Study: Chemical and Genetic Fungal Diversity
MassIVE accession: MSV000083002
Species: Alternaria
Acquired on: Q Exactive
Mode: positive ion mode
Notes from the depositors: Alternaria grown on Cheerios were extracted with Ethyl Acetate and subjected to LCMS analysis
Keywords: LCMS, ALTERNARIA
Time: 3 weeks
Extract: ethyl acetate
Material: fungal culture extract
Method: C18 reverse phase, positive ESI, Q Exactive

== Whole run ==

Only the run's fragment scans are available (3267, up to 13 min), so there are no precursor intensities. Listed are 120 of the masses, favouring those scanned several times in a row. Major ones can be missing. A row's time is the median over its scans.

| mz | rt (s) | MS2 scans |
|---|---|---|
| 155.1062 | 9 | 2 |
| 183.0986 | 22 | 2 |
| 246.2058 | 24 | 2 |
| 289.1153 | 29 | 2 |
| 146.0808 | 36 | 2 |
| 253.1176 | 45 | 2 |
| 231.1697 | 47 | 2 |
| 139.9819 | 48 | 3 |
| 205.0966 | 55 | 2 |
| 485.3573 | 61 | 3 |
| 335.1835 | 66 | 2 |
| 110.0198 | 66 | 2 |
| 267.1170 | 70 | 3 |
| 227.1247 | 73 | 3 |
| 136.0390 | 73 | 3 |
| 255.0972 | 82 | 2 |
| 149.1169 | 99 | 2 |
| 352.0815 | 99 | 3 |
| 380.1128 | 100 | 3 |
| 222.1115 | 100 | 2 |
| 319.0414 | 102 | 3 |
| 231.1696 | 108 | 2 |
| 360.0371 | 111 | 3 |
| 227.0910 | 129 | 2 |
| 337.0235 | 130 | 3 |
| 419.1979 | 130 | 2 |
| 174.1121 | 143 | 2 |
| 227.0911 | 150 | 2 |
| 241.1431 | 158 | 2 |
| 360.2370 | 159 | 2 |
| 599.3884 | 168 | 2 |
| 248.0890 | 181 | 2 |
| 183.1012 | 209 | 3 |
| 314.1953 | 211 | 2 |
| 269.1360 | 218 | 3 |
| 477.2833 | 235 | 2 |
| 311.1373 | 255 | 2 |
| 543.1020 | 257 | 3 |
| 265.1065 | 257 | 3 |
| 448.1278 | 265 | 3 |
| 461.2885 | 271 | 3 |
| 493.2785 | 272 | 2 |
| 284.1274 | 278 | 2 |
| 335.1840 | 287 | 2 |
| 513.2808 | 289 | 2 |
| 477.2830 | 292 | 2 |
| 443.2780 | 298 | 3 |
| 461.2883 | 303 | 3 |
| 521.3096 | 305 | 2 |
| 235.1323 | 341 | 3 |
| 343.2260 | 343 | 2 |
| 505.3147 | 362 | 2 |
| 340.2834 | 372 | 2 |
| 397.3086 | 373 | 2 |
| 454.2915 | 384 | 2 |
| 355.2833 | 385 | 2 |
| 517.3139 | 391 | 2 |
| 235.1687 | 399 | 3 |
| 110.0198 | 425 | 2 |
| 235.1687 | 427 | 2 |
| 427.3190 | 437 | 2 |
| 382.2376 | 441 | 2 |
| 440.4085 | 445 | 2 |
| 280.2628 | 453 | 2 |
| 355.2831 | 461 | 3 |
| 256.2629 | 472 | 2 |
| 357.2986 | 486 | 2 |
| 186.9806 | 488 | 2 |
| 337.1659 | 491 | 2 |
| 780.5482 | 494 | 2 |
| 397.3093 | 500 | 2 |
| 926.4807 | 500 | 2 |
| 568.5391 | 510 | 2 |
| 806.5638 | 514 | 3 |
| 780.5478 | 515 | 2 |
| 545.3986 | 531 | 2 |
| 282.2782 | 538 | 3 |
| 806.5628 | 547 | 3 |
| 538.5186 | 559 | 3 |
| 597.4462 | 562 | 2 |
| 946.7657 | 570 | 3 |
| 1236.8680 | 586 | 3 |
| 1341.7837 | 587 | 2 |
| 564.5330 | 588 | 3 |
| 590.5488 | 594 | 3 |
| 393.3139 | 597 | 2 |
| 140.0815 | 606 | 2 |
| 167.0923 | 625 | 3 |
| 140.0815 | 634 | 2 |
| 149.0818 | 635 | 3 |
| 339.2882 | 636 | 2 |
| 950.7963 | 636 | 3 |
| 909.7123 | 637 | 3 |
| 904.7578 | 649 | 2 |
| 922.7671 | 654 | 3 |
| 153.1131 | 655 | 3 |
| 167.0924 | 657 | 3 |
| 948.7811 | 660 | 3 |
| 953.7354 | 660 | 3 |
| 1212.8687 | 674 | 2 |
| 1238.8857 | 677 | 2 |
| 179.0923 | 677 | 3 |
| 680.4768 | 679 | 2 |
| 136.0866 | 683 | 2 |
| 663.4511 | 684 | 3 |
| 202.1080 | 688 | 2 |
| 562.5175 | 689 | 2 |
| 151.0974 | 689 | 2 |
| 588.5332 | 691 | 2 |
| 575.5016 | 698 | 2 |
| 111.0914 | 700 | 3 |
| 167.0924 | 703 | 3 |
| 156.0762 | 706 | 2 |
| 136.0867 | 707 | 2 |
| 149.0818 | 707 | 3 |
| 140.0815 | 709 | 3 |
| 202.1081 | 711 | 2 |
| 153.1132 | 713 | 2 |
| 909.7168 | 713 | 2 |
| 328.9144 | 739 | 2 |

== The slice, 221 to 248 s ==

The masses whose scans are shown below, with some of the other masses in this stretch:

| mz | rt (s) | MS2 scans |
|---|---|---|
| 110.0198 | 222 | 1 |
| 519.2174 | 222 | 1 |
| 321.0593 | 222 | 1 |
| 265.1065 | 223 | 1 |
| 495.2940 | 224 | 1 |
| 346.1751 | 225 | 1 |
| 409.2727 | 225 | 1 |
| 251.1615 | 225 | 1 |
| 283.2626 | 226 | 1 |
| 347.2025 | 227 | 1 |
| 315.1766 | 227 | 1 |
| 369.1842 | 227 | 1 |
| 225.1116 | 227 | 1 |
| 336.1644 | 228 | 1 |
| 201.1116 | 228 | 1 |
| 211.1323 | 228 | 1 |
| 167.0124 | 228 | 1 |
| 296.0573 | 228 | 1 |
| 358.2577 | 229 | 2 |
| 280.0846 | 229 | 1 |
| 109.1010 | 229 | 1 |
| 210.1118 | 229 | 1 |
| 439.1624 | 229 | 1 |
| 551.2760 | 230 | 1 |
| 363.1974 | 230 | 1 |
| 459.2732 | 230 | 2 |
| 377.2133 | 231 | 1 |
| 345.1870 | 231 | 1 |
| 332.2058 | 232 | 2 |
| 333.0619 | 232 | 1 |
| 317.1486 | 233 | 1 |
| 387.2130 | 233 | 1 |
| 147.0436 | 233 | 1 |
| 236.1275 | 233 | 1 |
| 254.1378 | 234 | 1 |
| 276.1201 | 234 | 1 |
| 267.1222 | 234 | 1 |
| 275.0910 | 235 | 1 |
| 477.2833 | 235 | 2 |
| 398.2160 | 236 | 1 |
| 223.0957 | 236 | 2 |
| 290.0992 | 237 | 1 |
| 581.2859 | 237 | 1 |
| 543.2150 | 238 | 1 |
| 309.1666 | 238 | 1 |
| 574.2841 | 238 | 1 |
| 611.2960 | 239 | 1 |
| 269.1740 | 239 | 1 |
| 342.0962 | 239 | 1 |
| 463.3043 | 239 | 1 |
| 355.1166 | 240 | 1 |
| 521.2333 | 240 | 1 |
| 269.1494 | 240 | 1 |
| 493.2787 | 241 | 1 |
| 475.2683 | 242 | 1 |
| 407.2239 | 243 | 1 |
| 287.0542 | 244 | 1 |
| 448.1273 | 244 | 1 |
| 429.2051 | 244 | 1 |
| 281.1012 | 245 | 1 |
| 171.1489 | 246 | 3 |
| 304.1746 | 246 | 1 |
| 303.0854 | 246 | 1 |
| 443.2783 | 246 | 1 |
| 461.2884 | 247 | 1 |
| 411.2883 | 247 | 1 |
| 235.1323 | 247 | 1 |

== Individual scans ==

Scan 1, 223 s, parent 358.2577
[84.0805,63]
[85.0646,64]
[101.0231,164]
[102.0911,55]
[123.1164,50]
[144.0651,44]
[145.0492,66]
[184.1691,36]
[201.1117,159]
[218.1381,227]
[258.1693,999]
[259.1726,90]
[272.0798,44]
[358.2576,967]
Fragment formulas: 258.1693 C13H24NO4+, 218.1381 C10H20NO4+, 101.0231 C4H5O3+. Likely formula C19H35NO5 ([M+H]+, ion C19H36NO5+). Confidence 0.99.
Candidates for C19H35NO5 [M+H]+, with the chance of each: CCCCOC(=O)CCC(=O)OCCN1C(C)(C)CC(O)CC1(C)C (in silico): 0.20; CC(C)COC(=O)CCC(=O)OCCN1C(C)(C)CC(O)CC1(C)C (in silico): 0.03; none of these: 0.77

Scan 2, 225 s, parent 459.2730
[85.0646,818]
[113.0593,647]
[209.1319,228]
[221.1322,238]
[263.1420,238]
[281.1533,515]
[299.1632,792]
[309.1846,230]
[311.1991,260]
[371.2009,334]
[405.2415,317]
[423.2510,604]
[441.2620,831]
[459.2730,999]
Ion formula C27H39O6+; adduct and structure open. Confidence 1.00.

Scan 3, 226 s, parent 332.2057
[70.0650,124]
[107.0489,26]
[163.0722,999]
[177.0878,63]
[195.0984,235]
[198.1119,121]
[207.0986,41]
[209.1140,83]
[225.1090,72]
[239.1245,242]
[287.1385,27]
Tentative composition C16H30NO6+. This ion alone may not settle the call. Some main peaks are unassigned, so the spectrum may be mixed.

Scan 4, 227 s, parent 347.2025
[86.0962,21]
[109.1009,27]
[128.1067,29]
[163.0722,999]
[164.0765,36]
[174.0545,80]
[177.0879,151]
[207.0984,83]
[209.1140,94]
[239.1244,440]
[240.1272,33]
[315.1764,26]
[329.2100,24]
[M+H]+ of C13H26N6O5; best candidate, uncertain: COCNc1nc(N(COC)COC)nc(N(COC)COC)n1. Confidence 0.69.
Candidates for C13H26N6O5 [M+H]+, with the chance of each: COCNc1nc(N(COC)COC)nc(N(COC)COC)n1: 0.69; none of these: 0.31

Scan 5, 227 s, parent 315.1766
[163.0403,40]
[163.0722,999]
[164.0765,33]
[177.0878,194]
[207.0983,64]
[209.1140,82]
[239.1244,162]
Ion formula C12H23N6O4+; adduct and structure open. This ion alone may not settle the call. Confidence 0.96.

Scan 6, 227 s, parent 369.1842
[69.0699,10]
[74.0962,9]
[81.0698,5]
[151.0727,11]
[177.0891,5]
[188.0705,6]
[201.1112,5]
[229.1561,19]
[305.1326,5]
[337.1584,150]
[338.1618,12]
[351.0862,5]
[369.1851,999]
Elutes with scan 4, and together they fit one molecule, C13H26N6O5, as [M+H]+ there and [M+Na]+ here. Mass differences fit CH4O to 337.1584. [M+Na]+ of C13H26N6O5; best candidate, uncertain: COCNc1nc(N(COC)COC)nc(N(COC)COC)n1. This ion alone may not settle the call. Confidence 0.64.

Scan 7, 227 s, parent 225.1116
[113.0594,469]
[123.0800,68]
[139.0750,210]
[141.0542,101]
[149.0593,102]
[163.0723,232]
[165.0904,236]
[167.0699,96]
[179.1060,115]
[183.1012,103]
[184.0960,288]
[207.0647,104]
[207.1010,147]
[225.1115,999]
Ion formula C12H17O4+; adduct and structure open. Confidence 1.00.

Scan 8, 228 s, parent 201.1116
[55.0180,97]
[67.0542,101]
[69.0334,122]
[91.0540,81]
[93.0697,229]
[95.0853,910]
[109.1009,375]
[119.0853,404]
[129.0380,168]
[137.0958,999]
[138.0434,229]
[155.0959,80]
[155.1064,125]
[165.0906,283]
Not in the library, but it fragments like Azelaic acid (O=C(O)CCCCCCCC(=O)O) offset by +12.0000 = +C. Formula C10H16O4, [M+H]+. The formula is firmer than the structure.

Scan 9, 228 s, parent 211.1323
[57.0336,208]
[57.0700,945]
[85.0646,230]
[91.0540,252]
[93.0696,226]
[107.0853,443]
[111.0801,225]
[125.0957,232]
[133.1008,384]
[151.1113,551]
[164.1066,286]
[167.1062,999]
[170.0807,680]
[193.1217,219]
Mass differences fit H2O to 193.1217, C2H4O2 to 151.1113. Fragments with one fitting formula: 164.1066 C10H14NO+, 151.1113 C10H15O+, 133.1008 C10H13+, 107.0853 C8H11+, 57.0700 C4H9+.

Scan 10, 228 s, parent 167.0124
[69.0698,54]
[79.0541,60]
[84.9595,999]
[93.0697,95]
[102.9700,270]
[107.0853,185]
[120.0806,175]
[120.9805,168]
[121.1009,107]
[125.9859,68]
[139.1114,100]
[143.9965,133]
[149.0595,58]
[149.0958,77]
Likely calcium adduct ion: CaC5H7N2O2+. Confidence 0.54.

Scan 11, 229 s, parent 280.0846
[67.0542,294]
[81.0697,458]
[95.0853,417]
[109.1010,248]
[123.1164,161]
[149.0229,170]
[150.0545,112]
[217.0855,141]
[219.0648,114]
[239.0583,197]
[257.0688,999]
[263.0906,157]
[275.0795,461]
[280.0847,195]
Fragments with one fitting formula: 123.1164 C9H15+, 109.1010 C8H13+, 95.0853 C7H11+, 81.0697 C6H9+, 67.0542 C5H7+.

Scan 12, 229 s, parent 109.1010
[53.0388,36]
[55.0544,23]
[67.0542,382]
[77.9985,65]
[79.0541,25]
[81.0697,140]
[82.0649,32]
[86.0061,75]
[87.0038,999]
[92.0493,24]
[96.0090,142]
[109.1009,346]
Mass differences fit C2H4 to 81.0697, C3H6 to 67.0542. Peaks explained: 81.0697 C6H9+, 67.0542 C5H7+. Ion formula C8H13+; adduct and structure open. May be an in-source fragment. Some main peaks are unassigned, so the spectrum may be mixed.

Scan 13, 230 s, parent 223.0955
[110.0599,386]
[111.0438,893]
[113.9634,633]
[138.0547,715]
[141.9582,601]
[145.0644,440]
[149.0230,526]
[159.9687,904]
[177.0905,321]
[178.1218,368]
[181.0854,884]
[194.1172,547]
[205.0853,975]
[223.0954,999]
Mass differences fit H2O to 205.0853, C2H2O to 181.0854, CH2O2 to 177.0905. Ion formula C12H15O4+; adduct and structure open. This scan alone may not settle the call. Confidence 0.96.

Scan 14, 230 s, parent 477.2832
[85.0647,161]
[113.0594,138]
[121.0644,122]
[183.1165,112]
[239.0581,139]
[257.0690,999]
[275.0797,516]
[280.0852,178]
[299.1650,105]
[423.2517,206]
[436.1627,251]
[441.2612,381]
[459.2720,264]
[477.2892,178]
Mass differences fit H2O to 459.2720, 2 H2O to 441.2612, 3 H2O to 423.2517. Ion formula C27H41O7+; adduct and structure open. Some main peaks are unassigned, so the spectrum may be mixed.

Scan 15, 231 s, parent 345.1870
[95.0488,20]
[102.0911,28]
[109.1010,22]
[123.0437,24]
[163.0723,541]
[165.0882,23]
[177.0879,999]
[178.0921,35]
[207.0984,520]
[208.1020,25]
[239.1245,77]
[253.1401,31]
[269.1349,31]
Tentative composition C15H30NaO7+. This ion alone may not settle the call. Confidence 0.57.

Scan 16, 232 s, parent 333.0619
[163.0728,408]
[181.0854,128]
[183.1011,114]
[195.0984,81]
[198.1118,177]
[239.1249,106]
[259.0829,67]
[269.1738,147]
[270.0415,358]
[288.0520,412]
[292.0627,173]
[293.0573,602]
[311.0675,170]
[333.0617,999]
Unassigned.

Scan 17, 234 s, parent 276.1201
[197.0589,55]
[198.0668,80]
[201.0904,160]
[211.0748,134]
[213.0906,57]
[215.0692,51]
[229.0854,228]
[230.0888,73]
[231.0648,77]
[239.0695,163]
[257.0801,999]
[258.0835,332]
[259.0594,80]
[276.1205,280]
Tentative composition C13H19NNaO4+. This ion alone may not settle the call. Some main peaks are unassigned, so the spectrum may be mixed.

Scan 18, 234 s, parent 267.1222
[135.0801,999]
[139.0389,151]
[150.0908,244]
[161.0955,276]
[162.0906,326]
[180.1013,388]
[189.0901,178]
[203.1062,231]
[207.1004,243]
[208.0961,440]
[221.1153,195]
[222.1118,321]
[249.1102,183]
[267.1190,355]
Mass differences fit C2H4O2 to 207.1004, CH2O2 + H2O to 203.1062, C5H8O4 to 135.0801. Likely formula C14H18O5 ([M+H]+, ion C14H19O5+). Confidence 0.81.

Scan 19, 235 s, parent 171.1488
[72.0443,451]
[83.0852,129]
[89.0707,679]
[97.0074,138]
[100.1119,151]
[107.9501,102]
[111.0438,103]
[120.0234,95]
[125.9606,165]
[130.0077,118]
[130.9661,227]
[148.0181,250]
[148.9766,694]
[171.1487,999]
Likely formula C9H18N2O ([M+H]+, ion C9H19N2O+).

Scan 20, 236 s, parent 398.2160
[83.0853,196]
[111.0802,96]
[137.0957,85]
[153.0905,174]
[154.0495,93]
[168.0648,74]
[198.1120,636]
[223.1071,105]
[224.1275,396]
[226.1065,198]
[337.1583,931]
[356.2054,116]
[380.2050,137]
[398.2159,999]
Mass differences fit H2O to 380.2050, C2H2O to 356.2054. Assigned ions: 226.1065 C11H16NO4+, 224.1275 C12H18NO3+, 198.1120 C10H16NO3+, 83.0853 C6H11+. Likely formula C20H31NO7 ([M+H]+, ion C20H32NO7+). Confidence 0.77.

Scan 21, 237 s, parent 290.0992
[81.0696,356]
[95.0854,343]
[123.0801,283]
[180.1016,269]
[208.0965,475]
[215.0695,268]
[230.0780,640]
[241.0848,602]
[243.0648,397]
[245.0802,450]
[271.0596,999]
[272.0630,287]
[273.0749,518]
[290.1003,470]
Mass differences fit C2H4O2 to 230.0780. Tentative composition C13H17NNaO5+. This scan alone may not settle the call. Confidence 0.83.

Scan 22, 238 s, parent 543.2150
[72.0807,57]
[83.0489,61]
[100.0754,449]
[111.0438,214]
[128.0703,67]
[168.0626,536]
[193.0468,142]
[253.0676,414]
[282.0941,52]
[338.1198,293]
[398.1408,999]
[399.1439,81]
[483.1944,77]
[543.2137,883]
Likely formula C22H36N2O12 ([M+Na]+, ion C22H36N2NaO12+). This ion alone may not settle the call. Confidence 0.74.

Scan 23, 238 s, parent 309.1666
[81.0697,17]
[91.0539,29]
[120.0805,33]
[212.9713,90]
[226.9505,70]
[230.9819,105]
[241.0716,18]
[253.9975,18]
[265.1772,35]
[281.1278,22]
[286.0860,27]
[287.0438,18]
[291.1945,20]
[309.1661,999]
Mass differences fit CO2 to 265.1772. Fragments with one fitting formula: 120.0805 C8H10N+, 91.0539 C7H7+, 81.0697 C6H9+.

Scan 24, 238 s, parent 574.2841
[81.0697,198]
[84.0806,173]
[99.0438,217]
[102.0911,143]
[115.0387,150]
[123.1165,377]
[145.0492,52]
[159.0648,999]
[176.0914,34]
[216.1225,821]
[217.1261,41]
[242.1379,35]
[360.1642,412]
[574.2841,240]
Fragments: 216.1225 C10H18NO4+, 159.0648 C7H11O4+. Tentative composition C27H44NO12+. Confidence 0.78.

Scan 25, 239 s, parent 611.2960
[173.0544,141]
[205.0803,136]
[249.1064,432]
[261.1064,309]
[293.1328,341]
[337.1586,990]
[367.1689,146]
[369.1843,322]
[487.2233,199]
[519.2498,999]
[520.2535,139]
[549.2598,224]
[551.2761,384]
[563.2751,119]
Mass differences fit C2H4O2 to 551.2761.

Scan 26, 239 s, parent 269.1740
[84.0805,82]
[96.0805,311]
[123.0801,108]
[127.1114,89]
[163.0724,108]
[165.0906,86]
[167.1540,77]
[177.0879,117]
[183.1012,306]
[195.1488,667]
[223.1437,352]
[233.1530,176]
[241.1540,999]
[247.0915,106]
Mass differences fit 2 H2O to 233.1530. Ion formula C15H25O4+; adduct and structure open. This scan alone may not settle the call. Some main peaks are unassigned, so the spectrum may be mixed.

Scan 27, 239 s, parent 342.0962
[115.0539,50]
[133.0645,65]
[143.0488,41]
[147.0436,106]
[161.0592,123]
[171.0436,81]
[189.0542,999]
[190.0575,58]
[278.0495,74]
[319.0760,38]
Ion formula C18H16NO6+; adduct and structure open. Confidence 1.00.

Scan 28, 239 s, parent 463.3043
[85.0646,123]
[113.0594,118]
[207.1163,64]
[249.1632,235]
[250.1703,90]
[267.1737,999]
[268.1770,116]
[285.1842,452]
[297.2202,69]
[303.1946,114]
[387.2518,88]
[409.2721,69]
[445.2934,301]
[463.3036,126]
Mass differences fit H2O to 445.2934. Likely formula C27H42O6 ([M+H]+, ion C27H43O6+). Confidence 0.93.

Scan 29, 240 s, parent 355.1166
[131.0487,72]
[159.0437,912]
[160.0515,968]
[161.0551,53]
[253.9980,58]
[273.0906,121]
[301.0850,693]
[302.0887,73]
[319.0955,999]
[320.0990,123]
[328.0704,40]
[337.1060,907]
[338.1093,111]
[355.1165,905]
Ion formula C20H19O6+; adduct and structure open. Confidence 0.94.

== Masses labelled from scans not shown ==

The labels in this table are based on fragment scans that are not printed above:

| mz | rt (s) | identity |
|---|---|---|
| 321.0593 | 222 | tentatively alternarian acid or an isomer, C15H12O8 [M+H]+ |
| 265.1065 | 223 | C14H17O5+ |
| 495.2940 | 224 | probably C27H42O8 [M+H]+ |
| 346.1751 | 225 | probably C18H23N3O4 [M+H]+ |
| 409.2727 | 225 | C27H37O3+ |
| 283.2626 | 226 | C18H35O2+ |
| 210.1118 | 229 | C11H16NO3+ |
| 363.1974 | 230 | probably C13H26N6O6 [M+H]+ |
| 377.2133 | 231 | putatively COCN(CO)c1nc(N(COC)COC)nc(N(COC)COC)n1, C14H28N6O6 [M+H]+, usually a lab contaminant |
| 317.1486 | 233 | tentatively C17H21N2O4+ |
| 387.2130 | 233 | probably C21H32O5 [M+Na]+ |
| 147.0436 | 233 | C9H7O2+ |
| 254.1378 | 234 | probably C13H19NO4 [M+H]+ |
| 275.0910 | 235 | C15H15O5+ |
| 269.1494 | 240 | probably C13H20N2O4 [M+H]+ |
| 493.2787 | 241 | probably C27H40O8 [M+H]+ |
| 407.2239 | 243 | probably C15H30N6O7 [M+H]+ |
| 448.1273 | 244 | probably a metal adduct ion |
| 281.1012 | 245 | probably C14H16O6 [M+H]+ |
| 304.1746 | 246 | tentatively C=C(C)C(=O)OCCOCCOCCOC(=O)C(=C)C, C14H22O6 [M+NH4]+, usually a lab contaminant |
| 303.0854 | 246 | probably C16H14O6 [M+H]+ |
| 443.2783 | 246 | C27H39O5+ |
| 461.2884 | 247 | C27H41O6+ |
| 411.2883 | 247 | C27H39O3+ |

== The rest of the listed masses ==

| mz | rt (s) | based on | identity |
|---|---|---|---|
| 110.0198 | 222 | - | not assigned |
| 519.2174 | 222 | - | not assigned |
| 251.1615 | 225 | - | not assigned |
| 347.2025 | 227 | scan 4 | tentatively COCNc1nc(N(COC)COC)nc(N(COC)COC)n1, C13H26N6O5 [M+H]+, usually a lab contaminant |
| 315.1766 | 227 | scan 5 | probably C12H23N6O4+ |
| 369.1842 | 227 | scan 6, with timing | probably [M+Na]+ of the molecule that gives 347.2025 (tentatively COCNc1nc(N(COC)COC)nc(N(COC)COC)n1), usually a lab contaminant |
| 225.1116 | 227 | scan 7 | C12H17O4+ |
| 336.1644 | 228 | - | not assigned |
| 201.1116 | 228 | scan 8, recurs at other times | probably C10H16O4 [M+H]+ (perhaps background, or a peak's tail) |
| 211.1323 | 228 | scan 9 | not assigned |
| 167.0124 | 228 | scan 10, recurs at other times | probably a calcium adduct ion (perhaps background, or a peak's tail) |
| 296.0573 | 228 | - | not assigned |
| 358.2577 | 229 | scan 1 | probably C19H35NO5 [M+H]+ |
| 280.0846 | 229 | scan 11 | not assigned |
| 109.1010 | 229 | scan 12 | probably C8H13+ (the spectrum may be mixed) |
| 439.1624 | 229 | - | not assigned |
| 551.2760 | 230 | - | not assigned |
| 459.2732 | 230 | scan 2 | C27H39O6+ |
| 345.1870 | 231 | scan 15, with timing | tentatively C15H30NaO7+, though it may just be [M+H-H2O]+ of the molecule that gives 363.1974 (C13H26N6O6) |
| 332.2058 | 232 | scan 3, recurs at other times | tentatively C16H30NO6+ (the spectrum may be mixed) (perhaps background, or a peak's tail) |
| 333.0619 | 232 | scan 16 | not assigned |
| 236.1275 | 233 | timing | probably [M+H-H2O]+ of the molecule that gives 254.1378 (C13H19NO4) |
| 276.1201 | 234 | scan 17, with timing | probably [M+Na]+ of the molecule that gives 254.1378 (C13H19NO4) |
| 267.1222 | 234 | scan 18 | probably C14H18O5 [M+H]+ |
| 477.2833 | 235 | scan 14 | probably C27H41O7+ (the spectrum may be mixed) |
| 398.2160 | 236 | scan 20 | probably C20H31NO7 [M+H]+ |
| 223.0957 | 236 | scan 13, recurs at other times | probably C12H15O4+ (perhaps background, or a peak's tail) |
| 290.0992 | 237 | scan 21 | tentatively C13H17NNaO5+ |
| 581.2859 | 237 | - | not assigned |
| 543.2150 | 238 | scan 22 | probably C22H36N2O12 [M+Na]+ |
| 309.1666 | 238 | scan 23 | not assigned |
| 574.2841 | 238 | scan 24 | tentatively C27H44NO12+ |
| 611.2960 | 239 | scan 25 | not assigned |
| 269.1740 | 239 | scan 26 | probably C15H25O4+ (the spectrum may be mixed) |
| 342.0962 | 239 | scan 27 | C18H16NO6+ |
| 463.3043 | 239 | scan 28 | probably C27H42O6 [M+H]+ |
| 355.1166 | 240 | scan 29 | C20H19O6+ |
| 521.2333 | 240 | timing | probably [M+H]+ of the molecule that gives 543.2150 (C22H36N2O12) |
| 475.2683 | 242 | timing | probably [M+H-H2O]+ of the molecule that gives 493.2787 (C27H40O8) |
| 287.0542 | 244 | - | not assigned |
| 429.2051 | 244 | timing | probably [M+Na]+ of the molecule that gives 407.2239 (C15H30N6O7) |
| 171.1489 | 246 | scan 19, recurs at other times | probably C9H18N2O [M+H]+ (perhaps background, or a peak's tail) |
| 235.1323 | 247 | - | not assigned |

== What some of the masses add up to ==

- At 227 s, 2 masses probably come from one molecule, tentatively COCNc1nc(N(COC)COC)nc(N(COC)COC)n1 (C13H26N6O5), usually a lab contaminant: 347.2025 [M+H]+ and 369.1842 [M+Na]+.
- At 234 s, 3 masses probably come from one molecule, C13H19NO4: 254.1378 [M+H]+, 276.1201 [M+Na]+ and 236.1275 [M+H-H2O]+.
- At 238 s, 2 masses probably come from one molecule, C22H36N2O12: 543.2150 [M+Na]+ and 521.2333 [M+H]+.
- At 241 s, 2 masses probably come from one molecule, C27H40O8: 493.2787 [M+H]+ and 475.2683 [M+H-H2O]+.
- At 243 s, 2 masses probably come from one molecule, C15H30N6O7: 407.2239 [M+H]+ and 429.2051 [M+Na]+.